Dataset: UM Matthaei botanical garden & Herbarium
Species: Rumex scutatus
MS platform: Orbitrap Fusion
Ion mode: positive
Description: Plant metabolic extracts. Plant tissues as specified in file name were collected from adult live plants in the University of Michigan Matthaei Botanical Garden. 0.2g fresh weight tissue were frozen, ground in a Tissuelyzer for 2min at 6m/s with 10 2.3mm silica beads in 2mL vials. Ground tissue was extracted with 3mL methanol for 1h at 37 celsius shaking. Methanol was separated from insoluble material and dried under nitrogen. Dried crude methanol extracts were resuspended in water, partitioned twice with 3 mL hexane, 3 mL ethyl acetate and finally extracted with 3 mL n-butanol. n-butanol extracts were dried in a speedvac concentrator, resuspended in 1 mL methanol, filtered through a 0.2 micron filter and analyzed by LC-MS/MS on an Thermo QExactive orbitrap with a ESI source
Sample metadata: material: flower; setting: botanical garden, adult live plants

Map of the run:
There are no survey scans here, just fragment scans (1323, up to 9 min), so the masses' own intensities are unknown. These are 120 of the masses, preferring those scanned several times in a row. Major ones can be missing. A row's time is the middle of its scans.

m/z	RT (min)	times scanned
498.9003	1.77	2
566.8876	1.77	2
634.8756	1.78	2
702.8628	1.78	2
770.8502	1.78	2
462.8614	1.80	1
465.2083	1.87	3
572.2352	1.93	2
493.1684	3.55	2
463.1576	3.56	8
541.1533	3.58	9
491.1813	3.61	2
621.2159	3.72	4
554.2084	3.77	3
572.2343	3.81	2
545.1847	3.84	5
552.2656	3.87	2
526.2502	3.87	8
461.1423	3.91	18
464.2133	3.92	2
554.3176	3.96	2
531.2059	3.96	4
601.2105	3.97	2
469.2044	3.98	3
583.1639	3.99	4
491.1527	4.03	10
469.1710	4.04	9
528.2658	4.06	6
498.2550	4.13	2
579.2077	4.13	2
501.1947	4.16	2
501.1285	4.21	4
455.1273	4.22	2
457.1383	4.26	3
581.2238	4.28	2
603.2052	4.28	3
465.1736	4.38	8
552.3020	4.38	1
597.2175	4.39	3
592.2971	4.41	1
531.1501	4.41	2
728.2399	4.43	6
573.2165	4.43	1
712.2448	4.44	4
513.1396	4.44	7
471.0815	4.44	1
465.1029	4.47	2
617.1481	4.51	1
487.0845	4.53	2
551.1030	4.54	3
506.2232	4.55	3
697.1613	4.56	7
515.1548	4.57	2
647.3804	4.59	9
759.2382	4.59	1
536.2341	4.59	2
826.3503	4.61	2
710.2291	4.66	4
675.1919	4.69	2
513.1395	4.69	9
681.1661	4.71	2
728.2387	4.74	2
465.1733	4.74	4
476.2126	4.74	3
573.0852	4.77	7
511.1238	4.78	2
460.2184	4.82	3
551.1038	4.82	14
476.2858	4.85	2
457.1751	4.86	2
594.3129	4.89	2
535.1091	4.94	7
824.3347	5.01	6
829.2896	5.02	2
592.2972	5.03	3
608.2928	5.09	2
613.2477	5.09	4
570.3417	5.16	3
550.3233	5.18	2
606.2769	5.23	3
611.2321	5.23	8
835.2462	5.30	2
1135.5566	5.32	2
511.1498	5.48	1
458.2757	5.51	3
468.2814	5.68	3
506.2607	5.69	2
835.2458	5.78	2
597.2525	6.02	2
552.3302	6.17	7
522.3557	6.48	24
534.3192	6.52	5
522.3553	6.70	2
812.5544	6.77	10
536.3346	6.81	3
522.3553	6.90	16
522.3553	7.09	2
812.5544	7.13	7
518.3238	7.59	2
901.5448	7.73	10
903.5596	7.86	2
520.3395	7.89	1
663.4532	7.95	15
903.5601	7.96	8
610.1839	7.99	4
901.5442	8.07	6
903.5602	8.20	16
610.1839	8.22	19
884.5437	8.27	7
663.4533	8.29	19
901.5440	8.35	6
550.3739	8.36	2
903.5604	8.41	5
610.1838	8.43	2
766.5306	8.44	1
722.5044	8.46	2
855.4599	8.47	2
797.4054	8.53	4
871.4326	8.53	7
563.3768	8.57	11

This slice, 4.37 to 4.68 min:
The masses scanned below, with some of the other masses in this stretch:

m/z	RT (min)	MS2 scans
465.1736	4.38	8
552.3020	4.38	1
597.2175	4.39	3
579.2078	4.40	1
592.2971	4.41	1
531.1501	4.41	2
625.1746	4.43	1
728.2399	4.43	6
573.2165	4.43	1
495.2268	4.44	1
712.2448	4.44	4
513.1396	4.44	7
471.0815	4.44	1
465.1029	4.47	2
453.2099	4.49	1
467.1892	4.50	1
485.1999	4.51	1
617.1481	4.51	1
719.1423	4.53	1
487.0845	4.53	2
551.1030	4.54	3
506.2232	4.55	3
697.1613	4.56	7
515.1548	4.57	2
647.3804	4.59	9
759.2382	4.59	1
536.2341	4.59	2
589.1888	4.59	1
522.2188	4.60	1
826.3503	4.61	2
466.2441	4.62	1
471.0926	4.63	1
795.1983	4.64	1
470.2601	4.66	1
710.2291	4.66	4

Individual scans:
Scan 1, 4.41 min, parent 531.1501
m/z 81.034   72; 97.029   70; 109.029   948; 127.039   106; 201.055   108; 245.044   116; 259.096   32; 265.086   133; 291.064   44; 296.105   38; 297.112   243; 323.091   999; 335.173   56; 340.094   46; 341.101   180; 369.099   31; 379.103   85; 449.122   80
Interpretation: The ion is C26H27O12+.
Peak formulas, by exact mass:
  m/z 81.034 C5H5O+
  m/z 97.029 C5H5O2+
  m/z 109.029 C6H5O2+
  m/z 127.039 C6H7O3+
  m/z 201.055 C12H9O3+
  m/z 245.044 C13H9O5+
  m/z 265.086 C17H13O3+
  m/z 291.064 C18H11O4+
  m/z 297.112 C18H17O4+
  m/z 323.091 C19H15O5+
  m/z 341.101 C19H17O6+ (loss of C7H10O6)
  m/z 379.103 C18H19O9+ (loss of C8H8O3)
  m/z 449.122 C25H21O8+

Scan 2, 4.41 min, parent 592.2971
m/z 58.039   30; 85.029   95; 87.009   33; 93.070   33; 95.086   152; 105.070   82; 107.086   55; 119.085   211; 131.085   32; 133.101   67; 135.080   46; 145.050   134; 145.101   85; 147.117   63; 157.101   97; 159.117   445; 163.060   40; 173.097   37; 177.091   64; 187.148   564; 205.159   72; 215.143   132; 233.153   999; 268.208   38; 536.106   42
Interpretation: C27H46NO13+; most likely C27H42O13 as [M+NH4]+. No structure assigned.
Peak formulas, by exact mass:
  m/z 85.029 C4H5O2+
  m/z 95.086 C7H11+
  m/z 105.070 C8H9+
  m/z 107.086 C8H11+
  m/z 119.085 C9H11+
  m/z 133.101 C10H13+
  m/z 135.080 C9H11O+
  m/z 145.050 C6H9O4+
  m/z 145.101 C11H13+
  m/z 147.117 C11H15+
  m/z 157.101 C12H13+
  m/z 159.117 C12H15+
  m/z 177.091 C11H13O2+
  m/z 187.148 C14H19+
  m/z 205.159 C14H21O+
  m/z 215.143 C15H19O+
  m/z 233.153 C15H21O2+

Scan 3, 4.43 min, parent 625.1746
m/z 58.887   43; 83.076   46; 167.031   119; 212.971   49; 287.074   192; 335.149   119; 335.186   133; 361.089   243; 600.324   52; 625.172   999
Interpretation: C26H34NaO16+; most likely C26H34O16 as [M+Na]+. No structure assigned.
Peak formulas, by exact mass:
  m/z 167.031 C6H8NaO4+
  m/z 287.074 C10H16NaO8+
  m/z 335.149 C18H23O6+
  m/z 335.186 C19H27O5+
  m/z 361.089 C16H18NaO8+
  m/z 625.172 C26H34NaO16+ (precursor)
Candidates for C26H34O16 [M+Na]+, with the chance of each:
  COc1cc(C=CC(=O)OC2C(O)C(CO)OC2(CO)OC2OC(COC(C)=O)C(OC(C)=O)C(O)C2O)ccc1O (in silico), p=7%
  COc1cc(C=CC(=O)OC2C(O)C(CO)OC2(CO)OC2OC(COC(C)=O)C(O)C(OC(C)=O)C2O)ccc1O (in silico), p=3%
  something else, p=90%

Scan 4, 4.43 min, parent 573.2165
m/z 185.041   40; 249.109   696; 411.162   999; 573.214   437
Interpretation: The ion is C24H38NaO14+.
Peak formulas, by exact mass:
  m/z 249.109 C12H18NaO4+
  m/z 411.162 C18H28NaO9+ (loss of C6H10O5)
  m/z 573.214 C24H38NaO14+ (precursor)

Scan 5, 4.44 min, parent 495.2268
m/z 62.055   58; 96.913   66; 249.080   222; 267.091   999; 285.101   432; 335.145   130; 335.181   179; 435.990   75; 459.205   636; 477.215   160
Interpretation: Ion formula probably C26H31F4N2O3+.
Peak formulas, by exact mass:
  m/z 249.080 C13H12FNO3+•
  m/z 285.101 C14H13F4N2+
  m/z 335.145 C19H21F2O3+ (loss of C7H10F2N2)
  m/z 459.205 C26H27F4N2O+ (loss of 2 H2O)
  m/z 477.215 C26H29F4N2O2+ (loss of H2O)

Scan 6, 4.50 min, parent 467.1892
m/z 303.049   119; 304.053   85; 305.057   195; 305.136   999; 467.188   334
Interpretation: Ion formula probably C21H32NaO10+. A better scan would help confirm this.
Peak formulas, by exact mass:
  m/z 305.136 C15H22NaO5+ (loss of C6H10O5)
  m/z 467.188 C21H32NaO10+ (precursor)

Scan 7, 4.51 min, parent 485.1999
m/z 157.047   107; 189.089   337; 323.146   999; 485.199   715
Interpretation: Ion formula probably C21H34NaO11+.
Peak formulas, by exact mass:
  m/z 157.047 C5H10NaO4+
  m/z 189.089 C10H14NaO2+
  m/z 323.146 C15H24NaO6+ (loss of C6H10O5)
  m/z 485.199 C21H34NaO11+ (precursor)

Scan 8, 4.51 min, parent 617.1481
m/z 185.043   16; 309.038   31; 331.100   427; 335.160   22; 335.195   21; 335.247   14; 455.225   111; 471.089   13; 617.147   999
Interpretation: Likely kaempferol-3-O-rutinoside, CC1OC(OCC2OC(Oc3c(-c4ccc(O)cc4)oc4cc(O)cc(O)c4c3=O)C(O)C(O)C2O)C(O)C(O)C1O or a close isomer (C27H30O15, [M+Na]+). Likely class: Flavonoids.
Peak formulas, by exact mass:
  m/z 331.100 C12H20NaO9+
  m/z 617.147 C27H30NaO15+ (precursor)

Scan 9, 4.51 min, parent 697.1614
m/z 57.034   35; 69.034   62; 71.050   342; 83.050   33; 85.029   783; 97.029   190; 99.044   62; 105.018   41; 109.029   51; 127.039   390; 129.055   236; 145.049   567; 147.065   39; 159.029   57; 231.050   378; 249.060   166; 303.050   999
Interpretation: The ion is C30H33O19+. Likely class: Flavonoids.
Peak formulas, by exact mass:
  m/z 69.034 C4H5O+
  m/z 71.050 C4H7O+
  m/z 85.029 C4H5O2+
  m/z 97.029 C5H5O2+
  m/z 99.044 C5H7O2+
  m/z 105.018 C3H5O4+
  m/z 109.029 C6H5O2+
  m/z 127.039 C6H7O3+
  m/z 129.055 C6H9O3+
  m/z 145.049 C6H9O4+
  m/z 159.029 C6H7O5+
  m/z 231.050 C9H11O7+
  m/z 249.060 C9H13O8+
  m/z 303.050 C15H11O7+

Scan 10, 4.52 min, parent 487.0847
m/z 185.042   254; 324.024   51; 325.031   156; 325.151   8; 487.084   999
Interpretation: [M+Na]+ of C21H20O12; a weak lead is Hyperoside, O=c1c(OC2OC(CO)C(O)C(O)C2O)c(-c2ccc(O)c(O)c2)oc2cc(O)cc(O)c12 or something close to it. Likely class: Flavonoids.
Peak formulas, by exact mass:
  m/z 185.042 C6H10NaO5+
  m/z 324.024 C15H9NaO7+•
  m/z 325.031 C15H10NaO7+ (loss of C6H10O5)
  m/z 487.084 C21H20NaO12+ (precursor)

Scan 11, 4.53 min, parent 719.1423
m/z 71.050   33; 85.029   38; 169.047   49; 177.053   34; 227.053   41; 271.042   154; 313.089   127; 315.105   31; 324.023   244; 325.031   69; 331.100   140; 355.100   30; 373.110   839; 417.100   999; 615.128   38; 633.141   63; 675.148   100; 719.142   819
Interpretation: C30H32NaO19+; most likely C30H32O19 as [M+Na]+. No structure assigned. Likely class: Flavonoids.
Peak formulas, by exact mass:
  m/z 169.047 C6H10NaO4+
  m/z 227.053 C8H12NaO6+
  m/z 271.042 C9H12NaO8+
  m/z 313.089 C12H18NaO8+
  m/z 324.023 C15H9NaO7+•
  m/z 325.031 C15H10NaO7+
  m/z 331.100 C12H20NaO9+
  m/z 373.110 C14H22NaO10+
  m/z 417.100 C15H22NaO12+
  m/z 633.141 C27H30NaO16+ (loss of C3H2O3)
  m/z 719.142 C30H32NaO19+ (precursor)
Candidates for C30H32O19 [M+Na]+, with the chance of each:
  Quercetin 3-(6''-malonylneohesperidoside), CC1OC(OC2C(Oc3c(-c4ccc(O)c(O)c4)oc4cc(O)cc(O)c4c3=O)OC(COC(=O)CC(=O)O)C(O)C2O)C(O)C(O)C1O, p=49%
  CC1OC(OCC2OC(Oc3c(-c4ccc(O)c(O)c4)oc4cc(O)cc(O)c4c3=O)C(O)C(OC(=O)CC(=O)O)C2O)C(O)C(O)C1O, p=19%
  something else, p=32%

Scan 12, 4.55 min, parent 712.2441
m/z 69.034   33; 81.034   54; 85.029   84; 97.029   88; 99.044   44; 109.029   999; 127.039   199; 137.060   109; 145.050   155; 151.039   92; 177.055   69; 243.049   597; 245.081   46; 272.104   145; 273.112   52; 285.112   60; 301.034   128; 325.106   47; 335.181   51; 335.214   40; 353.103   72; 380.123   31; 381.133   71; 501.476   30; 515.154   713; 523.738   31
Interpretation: Ion formula probably C32H42NO17+.
Peak formulas, by exact mass:
  m/z 81.034 C5H5O+
  m/z 85.029 C4H5O2+
  m/z 97.029 C5H5O2+
  m/z 99.044 C5H7O2+
  m/z 109.029 C6H5O2+
  m/z 127.039 C6H7O3+
  m/z 137.060 C8H9O2+
  m/z 145.050 C6H9O4+
  m/z 151.039 C8H7O3+
  m/z 177.055 C10H9O3+
  m/z 243.049 C10H11O7+
  m/z 245.081 C14H13O4+
  m/z 272.104 C16H16O4+•
  m/z 273.112 C16H17O4+
  m/z 285.112 C17H17O4+
  m/z 301.034 C15H9O7+
  m/z 335.181 C26H23+
  m/z 353.103 C20H17O6+
  m/z 381.133 C22H21O6+
  m/z 515.154 C26H27O11+ (loss of C6H15NO6)
Candidates for C32H38O17 [M+NH4]+, with the chance of each:
  COc1cc(C2C3C(=O)OCC4OC(CO)(OC5OC(CO)C(O)C(O)C5O)C(OC(=O)C3C2c2ccc(O)c(OC)c2)C4O)ccc1O, p=34%
  Sucrose 1',4'-(4,4'-dihydroxy-3,3'-dimethoxy-b-truxinate), COc1cc(C2C3C(=O)OCC4(OC5OC(CO)C(O)C(O)C5O)OC(CO)C(OC(=O)C3C2c2ccc(O)c(OC)c2)C4O)ccc1O, p=7%
  something else, p=59%

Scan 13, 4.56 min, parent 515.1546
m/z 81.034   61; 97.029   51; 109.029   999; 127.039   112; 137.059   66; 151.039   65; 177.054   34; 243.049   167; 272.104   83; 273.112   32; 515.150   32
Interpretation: The ion is C26H27O11+. A better scan would help confirm this.
Peak formulas, by exact mass:
  m/z 81.034 C5H5O+
  m/z 97.029 C5H5O2+
  m/z 109.029 C6H5O2+
  m/z 127.039 C6H7O3+
  m/z 137.059 C8H9O2+
  m/z 151.039 C8H7O3+
  m/z 515.150 C26H27O11+ (precursor)

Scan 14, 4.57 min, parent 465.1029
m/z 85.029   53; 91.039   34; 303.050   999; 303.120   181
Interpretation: Appears at about the same time as scan 10, and the two masses fit one molecule, C21H20O12, as [M+Na]+ there and [M+H]+ here. Putatively Hyperoside (C21H20O12, [M+H]+): O=c1c(OC2OC(CO)C(O)C(O)C2O)c(-c2ccc(O)c(O)c2)oc2cc(O)cc(O)c12 Ambiguous: Isoquercitroside (O=c1c(OC2OC(C(O)CO)C(O)C2O)c(-c2ccc(O)c(O)c2)oc2cc(O)cc(O)c12) fits too. Belongs to Phenylpropanoids and polyketides > Flavonoids.
Peak formulas, by exact mass:
  m/z 85.029 C4H5O2+
  m/z 91.039 C3H7O3+
  m/z 303.050 C15H11O7+ (loss of C6H10O5)

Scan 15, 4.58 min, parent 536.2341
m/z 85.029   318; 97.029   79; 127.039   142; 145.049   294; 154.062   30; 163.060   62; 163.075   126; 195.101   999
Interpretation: [M+NH4]+ of C23H34O13; a weak lead is C=CCc1cc(OC)c(OC2OC(COC3OC(CO)C(O)C(O)C3O)C(O)C(O)C2O)c(OC)c1 or something close to it.
Peak formulas, by exact mass:
  m/z 85.029 C4H5O2+
  m/z 97.029 C5H5O2+
  m/z 127.039 C6H7O3+
  m/z 145.049 C6H9O4+
  m/z 163.060 C6H11O5+
  m/z 163.075 C10H11O2+
  m/z 195.101 C11H15O3+
Candidates for C23H34O13 [M+NH4]+, with the chance of each:
  C=CCc1cc(OC)c(OC2OC(COC3OC(CO)C(O)C(O)C3O)C(O)C(O)C2O)c(OC)c1, p=23%
  something else, p=77%

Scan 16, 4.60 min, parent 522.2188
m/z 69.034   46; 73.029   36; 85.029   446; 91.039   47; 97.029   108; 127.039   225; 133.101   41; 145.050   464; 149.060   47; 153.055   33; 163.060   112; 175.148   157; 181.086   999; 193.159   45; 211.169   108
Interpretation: [M+NH4]+ of C22H32O13; a weak lead is C=CCc1cc(OC)c(OC2OC(CO)C(O)C(O)C2O)c(OC2OC(CO)C(O)C(O)C2O)c1 or something close to it. Likely class: Organooxygen compounds.
Peak formulas, by exact mass:
  m/z 69.034 C4H5O+
  m/z 85.029 C4H5O2+
  m/z 91.039 C3H7O3+
  m/z 97.029 C5H5O2+
  m/z 127.039 C6H7O3+
  m/z 133.101 C10H13+
  m/z 145.050 C6H9O4+
  m/z 149.060 C9H9O2+
  m/z 163.060 C6H11O5+
  m/z 175.148 C13H19+
  m/z 181.086 C10H13O3+
  m/z 193.159 C13H21O+
  m/z 211.169 C13H23O2+

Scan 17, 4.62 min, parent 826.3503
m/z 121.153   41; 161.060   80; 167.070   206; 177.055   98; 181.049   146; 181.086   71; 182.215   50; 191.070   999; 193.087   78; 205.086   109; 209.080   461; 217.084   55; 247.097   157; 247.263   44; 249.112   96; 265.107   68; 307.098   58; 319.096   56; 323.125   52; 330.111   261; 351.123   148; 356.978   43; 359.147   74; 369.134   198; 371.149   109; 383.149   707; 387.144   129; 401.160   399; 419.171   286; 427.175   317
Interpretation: C39H56NO18+; most likely C39H52O18 as [M+NH4]+. No structure assigned.
Peak formulas, by exact mass:
  m/z 161.060 C10H9O2+
  m/z 167.070 C9H11O3+
  m/z 177.055 C10H9O3+
  m/z 181.049 C9H9O4+
  m/z 181.086 C10H13O3+
  m/z 191.070 C11H11O3+
  m/z 193.087 C11H13O3+
  m/z 205.086 C12H13O3+
  m/z 209.080 C11H13O4+
  m/z 247.097 C14H15O4+
  m/z 249.112 C14H17O4+
  m/z 265.107 C14H17O5+
  m/z 307.098 C19H15O4+
  m/z 319.096 C20H15O4+
  m/z 330.111 C18H18O6+•
  m/z 351.123 C21H19O5+
  m/z 369.134 C21H21O6+
  m/z 371.149 C21H23O6+
  m/z 383.149 C22H23O6+
  m/z 387.144 C21H23O7+
  m/z 401.160 C22H25O7+
  m/z 419.171 C22H27O8+
  m/z 427.175 C24H27O7+

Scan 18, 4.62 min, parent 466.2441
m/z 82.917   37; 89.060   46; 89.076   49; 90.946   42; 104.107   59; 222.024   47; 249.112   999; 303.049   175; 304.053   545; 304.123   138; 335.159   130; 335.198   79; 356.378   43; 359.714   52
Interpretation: Ion formula probably C24H36NO8+.
Peak formulas, by exact mass:
  m/z 89.060 C4H9O2+
  m/z 222.024 C6H8NO8+
  m/z 249.112 C14H17O4+

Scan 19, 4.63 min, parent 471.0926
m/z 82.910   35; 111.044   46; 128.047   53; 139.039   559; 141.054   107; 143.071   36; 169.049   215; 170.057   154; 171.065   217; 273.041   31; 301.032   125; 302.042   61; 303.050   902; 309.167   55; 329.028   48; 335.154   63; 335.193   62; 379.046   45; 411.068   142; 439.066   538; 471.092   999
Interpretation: C23H19O11+; most likely C23H18O11 as [M+H]+. No structure assigned.
Peak formulas, by exact mass:
  m/z 111.044 C6H7O2+
  m/z 139.039 C7H7O3+
  m/z 141.054 C7H9O3+
  m/z 143.071 C7H11O3+
  m/z 169.049 C8H9O4+
  m/z 170.057 C8H10O4+•
  m/z 171.065 C8H11O4+
  m/z 303.050 C15H11O7+ (loss of C8H8O4)
  m/z 379.046 C20H11O8+ (loss of C3H8O3)
  m/z 439.066 C22H15O10+ (loss of CH4O)
  m/z 471.092 C23H19O11+ (precursor)

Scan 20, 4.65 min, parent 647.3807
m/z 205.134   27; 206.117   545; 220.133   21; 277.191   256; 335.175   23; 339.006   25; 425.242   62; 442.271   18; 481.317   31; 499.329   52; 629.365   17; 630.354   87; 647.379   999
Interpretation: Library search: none. Tentative formulas, best first: C37H51N4O6+ 0.46. Neutral losses: NH3 to 630.354.

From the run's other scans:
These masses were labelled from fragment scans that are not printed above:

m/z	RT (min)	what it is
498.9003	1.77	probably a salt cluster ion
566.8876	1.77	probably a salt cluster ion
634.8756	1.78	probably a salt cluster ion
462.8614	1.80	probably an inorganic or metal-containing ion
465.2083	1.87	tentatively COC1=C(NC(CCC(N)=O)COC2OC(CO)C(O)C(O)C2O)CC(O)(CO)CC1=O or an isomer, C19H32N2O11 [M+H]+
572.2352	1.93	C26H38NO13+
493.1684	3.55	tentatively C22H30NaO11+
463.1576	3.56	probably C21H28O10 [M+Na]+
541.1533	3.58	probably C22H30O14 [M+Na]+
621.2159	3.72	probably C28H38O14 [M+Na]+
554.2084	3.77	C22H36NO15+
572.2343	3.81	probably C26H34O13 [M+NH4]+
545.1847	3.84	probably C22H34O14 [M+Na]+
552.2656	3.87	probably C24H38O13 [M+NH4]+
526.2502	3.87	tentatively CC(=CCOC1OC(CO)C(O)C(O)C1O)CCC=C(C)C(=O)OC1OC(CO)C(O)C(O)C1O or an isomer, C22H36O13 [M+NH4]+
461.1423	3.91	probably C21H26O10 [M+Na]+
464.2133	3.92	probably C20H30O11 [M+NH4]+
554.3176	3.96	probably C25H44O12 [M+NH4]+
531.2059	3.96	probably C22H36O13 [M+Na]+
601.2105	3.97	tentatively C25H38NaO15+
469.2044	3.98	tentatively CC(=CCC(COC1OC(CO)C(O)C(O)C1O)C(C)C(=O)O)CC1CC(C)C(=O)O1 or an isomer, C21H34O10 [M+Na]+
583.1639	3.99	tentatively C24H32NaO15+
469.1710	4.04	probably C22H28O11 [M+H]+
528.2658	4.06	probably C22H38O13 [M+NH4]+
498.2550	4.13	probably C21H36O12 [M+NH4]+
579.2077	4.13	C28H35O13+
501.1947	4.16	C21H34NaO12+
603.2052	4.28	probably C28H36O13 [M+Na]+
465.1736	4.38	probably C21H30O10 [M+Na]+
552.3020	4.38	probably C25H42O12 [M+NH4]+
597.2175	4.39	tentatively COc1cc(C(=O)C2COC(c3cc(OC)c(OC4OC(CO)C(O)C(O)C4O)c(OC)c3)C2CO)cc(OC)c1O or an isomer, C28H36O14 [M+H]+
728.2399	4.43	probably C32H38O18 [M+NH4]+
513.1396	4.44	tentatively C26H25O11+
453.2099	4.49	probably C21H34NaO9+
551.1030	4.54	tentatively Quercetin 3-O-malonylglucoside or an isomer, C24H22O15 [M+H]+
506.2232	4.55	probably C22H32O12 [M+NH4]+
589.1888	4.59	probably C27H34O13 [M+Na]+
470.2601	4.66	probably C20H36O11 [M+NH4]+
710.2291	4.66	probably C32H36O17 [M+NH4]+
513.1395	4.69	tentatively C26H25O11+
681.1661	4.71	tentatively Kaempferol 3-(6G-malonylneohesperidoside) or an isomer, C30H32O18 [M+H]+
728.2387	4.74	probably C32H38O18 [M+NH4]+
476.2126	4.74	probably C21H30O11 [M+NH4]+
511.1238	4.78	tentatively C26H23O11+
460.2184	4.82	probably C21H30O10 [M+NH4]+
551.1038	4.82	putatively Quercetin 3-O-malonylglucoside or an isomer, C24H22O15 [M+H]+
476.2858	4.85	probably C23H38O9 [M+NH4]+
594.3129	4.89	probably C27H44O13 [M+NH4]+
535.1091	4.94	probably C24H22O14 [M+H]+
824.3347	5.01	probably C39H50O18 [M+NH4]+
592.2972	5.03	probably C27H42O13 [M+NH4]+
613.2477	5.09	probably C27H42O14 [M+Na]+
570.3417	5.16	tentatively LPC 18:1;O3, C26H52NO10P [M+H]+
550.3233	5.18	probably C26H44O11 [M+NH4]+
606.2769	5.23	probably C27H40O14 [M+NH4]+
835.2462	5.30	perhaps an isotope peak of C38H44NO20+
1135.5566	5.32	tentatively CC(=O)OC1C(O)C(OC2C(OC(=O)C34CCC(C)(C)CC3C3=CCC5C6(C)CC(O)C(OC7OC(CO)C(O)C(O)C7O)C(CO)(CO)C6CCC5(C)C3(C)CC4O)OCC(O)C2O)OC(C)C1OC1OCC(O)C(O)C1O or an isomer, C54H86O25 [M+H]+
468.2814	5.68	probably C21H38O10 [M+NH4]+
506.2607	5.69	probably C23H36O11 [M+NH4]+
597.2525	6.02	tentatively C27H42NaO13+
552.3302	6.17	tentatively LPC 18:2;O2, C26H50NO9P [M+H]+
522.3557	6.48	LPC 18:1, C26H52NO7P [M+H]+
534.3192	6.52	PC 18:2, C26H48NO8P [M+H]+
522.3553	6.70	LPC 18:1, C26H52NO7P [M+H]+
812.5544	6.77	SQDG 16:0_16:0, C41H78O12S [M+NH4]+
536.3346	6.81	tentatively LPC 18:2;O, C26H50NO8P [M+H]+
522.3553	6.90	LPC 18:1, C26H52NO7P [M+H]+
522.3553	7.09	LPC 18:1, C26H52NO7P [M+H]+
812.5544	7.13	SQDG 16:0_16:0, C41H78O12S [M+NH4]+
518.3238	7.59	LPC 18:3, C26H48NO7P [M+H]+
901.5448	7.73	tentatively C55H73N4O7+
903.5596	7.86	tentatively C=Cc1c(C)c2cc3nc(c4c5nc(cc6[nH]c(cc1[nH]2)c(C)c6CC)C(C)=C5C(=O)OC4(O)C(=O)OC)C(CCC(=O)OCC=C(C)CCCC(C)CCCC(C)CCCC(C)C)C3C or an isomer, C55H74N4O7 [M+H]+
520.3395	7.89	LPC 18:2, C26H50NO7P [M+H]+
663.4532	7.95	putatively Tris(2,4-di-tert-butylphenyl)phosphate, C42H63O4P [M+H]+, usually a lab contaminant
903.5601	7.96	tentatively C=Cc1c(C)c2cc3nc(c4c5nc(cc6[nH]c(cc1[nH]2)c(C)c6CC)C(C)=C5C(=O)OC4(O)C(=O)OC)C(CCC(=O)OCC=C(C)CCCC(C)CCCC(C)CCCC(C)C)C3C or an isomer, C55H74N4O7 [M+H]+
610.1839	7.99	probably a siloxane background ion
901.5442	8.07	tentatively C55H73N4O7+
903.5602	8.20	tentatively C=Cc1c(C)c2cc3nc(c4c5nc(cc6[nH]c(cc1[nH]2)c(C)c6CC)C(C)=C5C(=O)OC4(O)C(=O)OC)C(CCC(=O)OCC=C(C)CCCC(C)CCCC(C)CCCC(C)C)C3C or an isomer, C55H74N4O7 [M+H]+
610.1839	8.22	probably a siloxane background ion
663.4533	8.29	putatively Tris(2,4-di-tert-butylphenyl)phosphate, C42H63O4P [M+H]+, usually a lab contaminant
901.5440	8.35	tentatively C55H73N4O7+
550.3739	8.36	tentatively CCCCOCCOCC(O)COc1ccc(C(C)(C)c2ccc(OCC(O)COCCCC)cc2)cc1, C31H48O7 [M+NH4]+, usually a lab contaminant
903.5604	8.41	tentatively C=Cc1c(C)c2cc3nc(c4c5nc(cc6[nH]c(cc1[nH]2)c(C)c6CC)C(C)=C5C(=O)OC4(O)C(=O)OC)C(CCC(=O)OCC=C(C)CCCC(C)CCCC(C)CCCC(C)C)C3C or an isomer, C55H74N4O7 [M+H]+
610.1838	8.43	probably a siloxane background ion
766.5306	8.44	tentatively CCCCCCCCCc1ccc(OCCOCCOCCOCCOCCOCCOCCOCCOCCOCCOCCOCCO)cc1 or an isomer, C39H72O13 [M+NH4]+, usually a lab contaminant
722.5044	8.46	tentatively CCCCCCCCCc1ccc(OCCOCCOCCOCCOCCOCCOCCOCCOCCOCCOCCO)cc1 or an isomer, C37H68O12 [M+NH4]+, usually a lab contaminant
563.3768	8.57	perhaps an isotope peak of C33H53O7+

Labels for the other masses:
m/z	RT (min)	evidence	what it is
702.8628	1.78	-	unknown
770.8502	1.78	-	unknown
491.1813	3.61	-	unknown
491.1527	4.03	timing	probably [M+Na]+ of the molecule that gives 469.1710 (C22H28O11)
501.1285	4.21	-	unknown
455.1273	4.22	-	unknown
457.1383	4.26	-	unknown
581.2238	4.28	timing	probably [M+H]+ of the molecule that gives 603.2052 (C28H36O13)
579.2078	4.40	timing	probably [M+H-H2O]+ of the molecule that gives 597.2175 (C28H36O14)
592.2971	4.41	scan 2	probably C27H42O13 [M+NH4]+
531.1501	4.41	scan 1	C26H27O12+
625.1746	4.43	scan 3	probably C26H34O16 [M+Na]+
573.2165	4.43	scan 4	C24H38NaO14+
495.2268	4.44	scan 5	tentatively C26H31F4N2O3+
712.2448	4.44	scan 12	tentatively C32H42NO17+
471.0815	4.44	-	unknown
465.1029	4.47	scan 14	putatively Hyperoside or an isomer, C21H20O12 [M+H]+
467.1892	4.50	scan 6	tentatively C21H32NaO10+
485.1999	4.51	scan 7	tentatively C21H34NaO11+
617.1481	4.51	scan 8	likely kaempferol-3-O-rutinoside or an isomer, C27H30O15 [M+Na]+
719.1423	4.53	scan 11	probably C30H32O19 [M+Na]+
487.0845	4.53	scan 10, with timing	probably [M+Na]+ of the molecule that gives 465.1029 (putatively Hyperoside or an isomer)
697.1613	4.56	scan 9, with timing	probably [M+H]+ of the molecule that gives 719.1423 (C30H32O19)
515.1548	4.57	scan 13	probably C26H27O11+
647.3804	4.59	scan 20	unknown
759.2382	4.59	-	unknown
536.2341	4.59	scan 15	tentatively C=CCc1cc(OC)c(OC2OC(COC3OC(CO)C(O)C(O)C3O)C(O)C(O)C2O)c(OC)c1 or an isomer, C23H34O13 [M+NH4]+
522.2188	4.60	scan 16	tentatively C=CCc1cc(OC)c(OC2OC(CO)C(O)C(O)C2O)c(OC2OC(CO)C(O)C(O)C2O)c1 or an isomer, C22H32O13 [M+NH4]+
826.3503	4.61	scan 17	probably C39H52O18 [M+NH4]+
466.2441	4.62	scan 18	tentatively C24H36NO8+
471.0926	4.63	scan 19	probably C23H18O11 [M+H]+
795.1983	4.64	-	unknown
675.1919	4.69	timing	probably [M+H-2H2O]+ of the molecule that gives 728.2387 (C32H38O18)
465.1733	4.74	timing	probably [M+Na]+ of the molecule that gives 460.2184 (C21H30O10)
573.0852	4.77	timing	probably [M+Na]+ of the molecule that gives 551.1038 (putatively Quercetin 3-O-malonylglucoside or an isomer)
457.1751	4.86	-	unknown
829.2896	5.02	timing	probably [M+Na]+ of the molecule that gives 824.3347 (C39H50O18)
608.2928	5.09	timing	probably [M+NH4]+ of the molecule that gives 613.2477 (C27H42O14)
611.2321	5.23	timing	probably [M+Na]+ of the molecule that gives 606.2769 (C27H40O14)
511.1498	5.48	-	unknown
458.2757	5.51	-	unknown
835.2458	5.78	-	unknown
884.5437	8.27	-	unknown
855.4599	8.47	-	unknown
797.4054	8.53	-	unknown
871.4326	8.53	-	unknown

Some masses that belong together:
- At 4.04 min, 2 masses probably come from one molecule, C22H28O11: 469.1710 [M+H]+ and 491.1527 [M+Na]+.
- At 4.28 min, 2 masses probably come from one molecule, C28H36O13: 603.2052 [M+Na]+ and 581.2238 [M+H]+.
- At 4.39 min, 2 masses probably come from one molecule, tentatively COc1cc(C(=O)C2COC(c3cc(OC)c(OC4OC(CO)C(O)C(O)C4O)c(OC)c3)C2CO)cc(OC)c1O or an isomer (C28H36O14): 597.2175 [M+H]+ and 579.2078 [M+H-H2O]+.
- At 4.47 min, 2 masses probably come from one molecule, putatively Hyperoside or an isomer (C21H20O12): 465.1029 [M+H]+ and 487.0845 [M+Na]+.
- At 4.53 min, 2 masses probably come from one molecule, C30H32O19: 719.1423 [M+Na]+ and 697.1613 [M+H]+.
- At 4.74 min, 2 masses probably come from one molecule, C32H38O18: 728.2387 [M+NH4]+ and 675.1919 [M+H-2H2O]+.
- At 4.82 min, 2 masses probably come from one molecule, C21H30O10: 460.2184 [M+NH4]+ and 465.1733 [M+Na]+.
- At 4.82 min, 2 masses probably come from one molecule, putatively Quercetin 3-O-malonylglucoside or an isomer (C24H22O15): 551.1038 [M+H]+ and 573.0852 [M+Na]+.
- At 5.01 min, 2 masses probably come from one molecule, C39H50O18: 824.3347 [M+NH4]+ and 829.2896 [M+Na]+.
- At 5.09 min, 2 masses probably come from one molecule, C27H42O14: 613.2477 [M+Na]+ and 608.2928 [M+NH4]+.
- At 5.23 min, 2 masses probably come from one molecule, C27H40O14: 606.2769 [M+NH4]+ and 611.2321 [M+Na]+.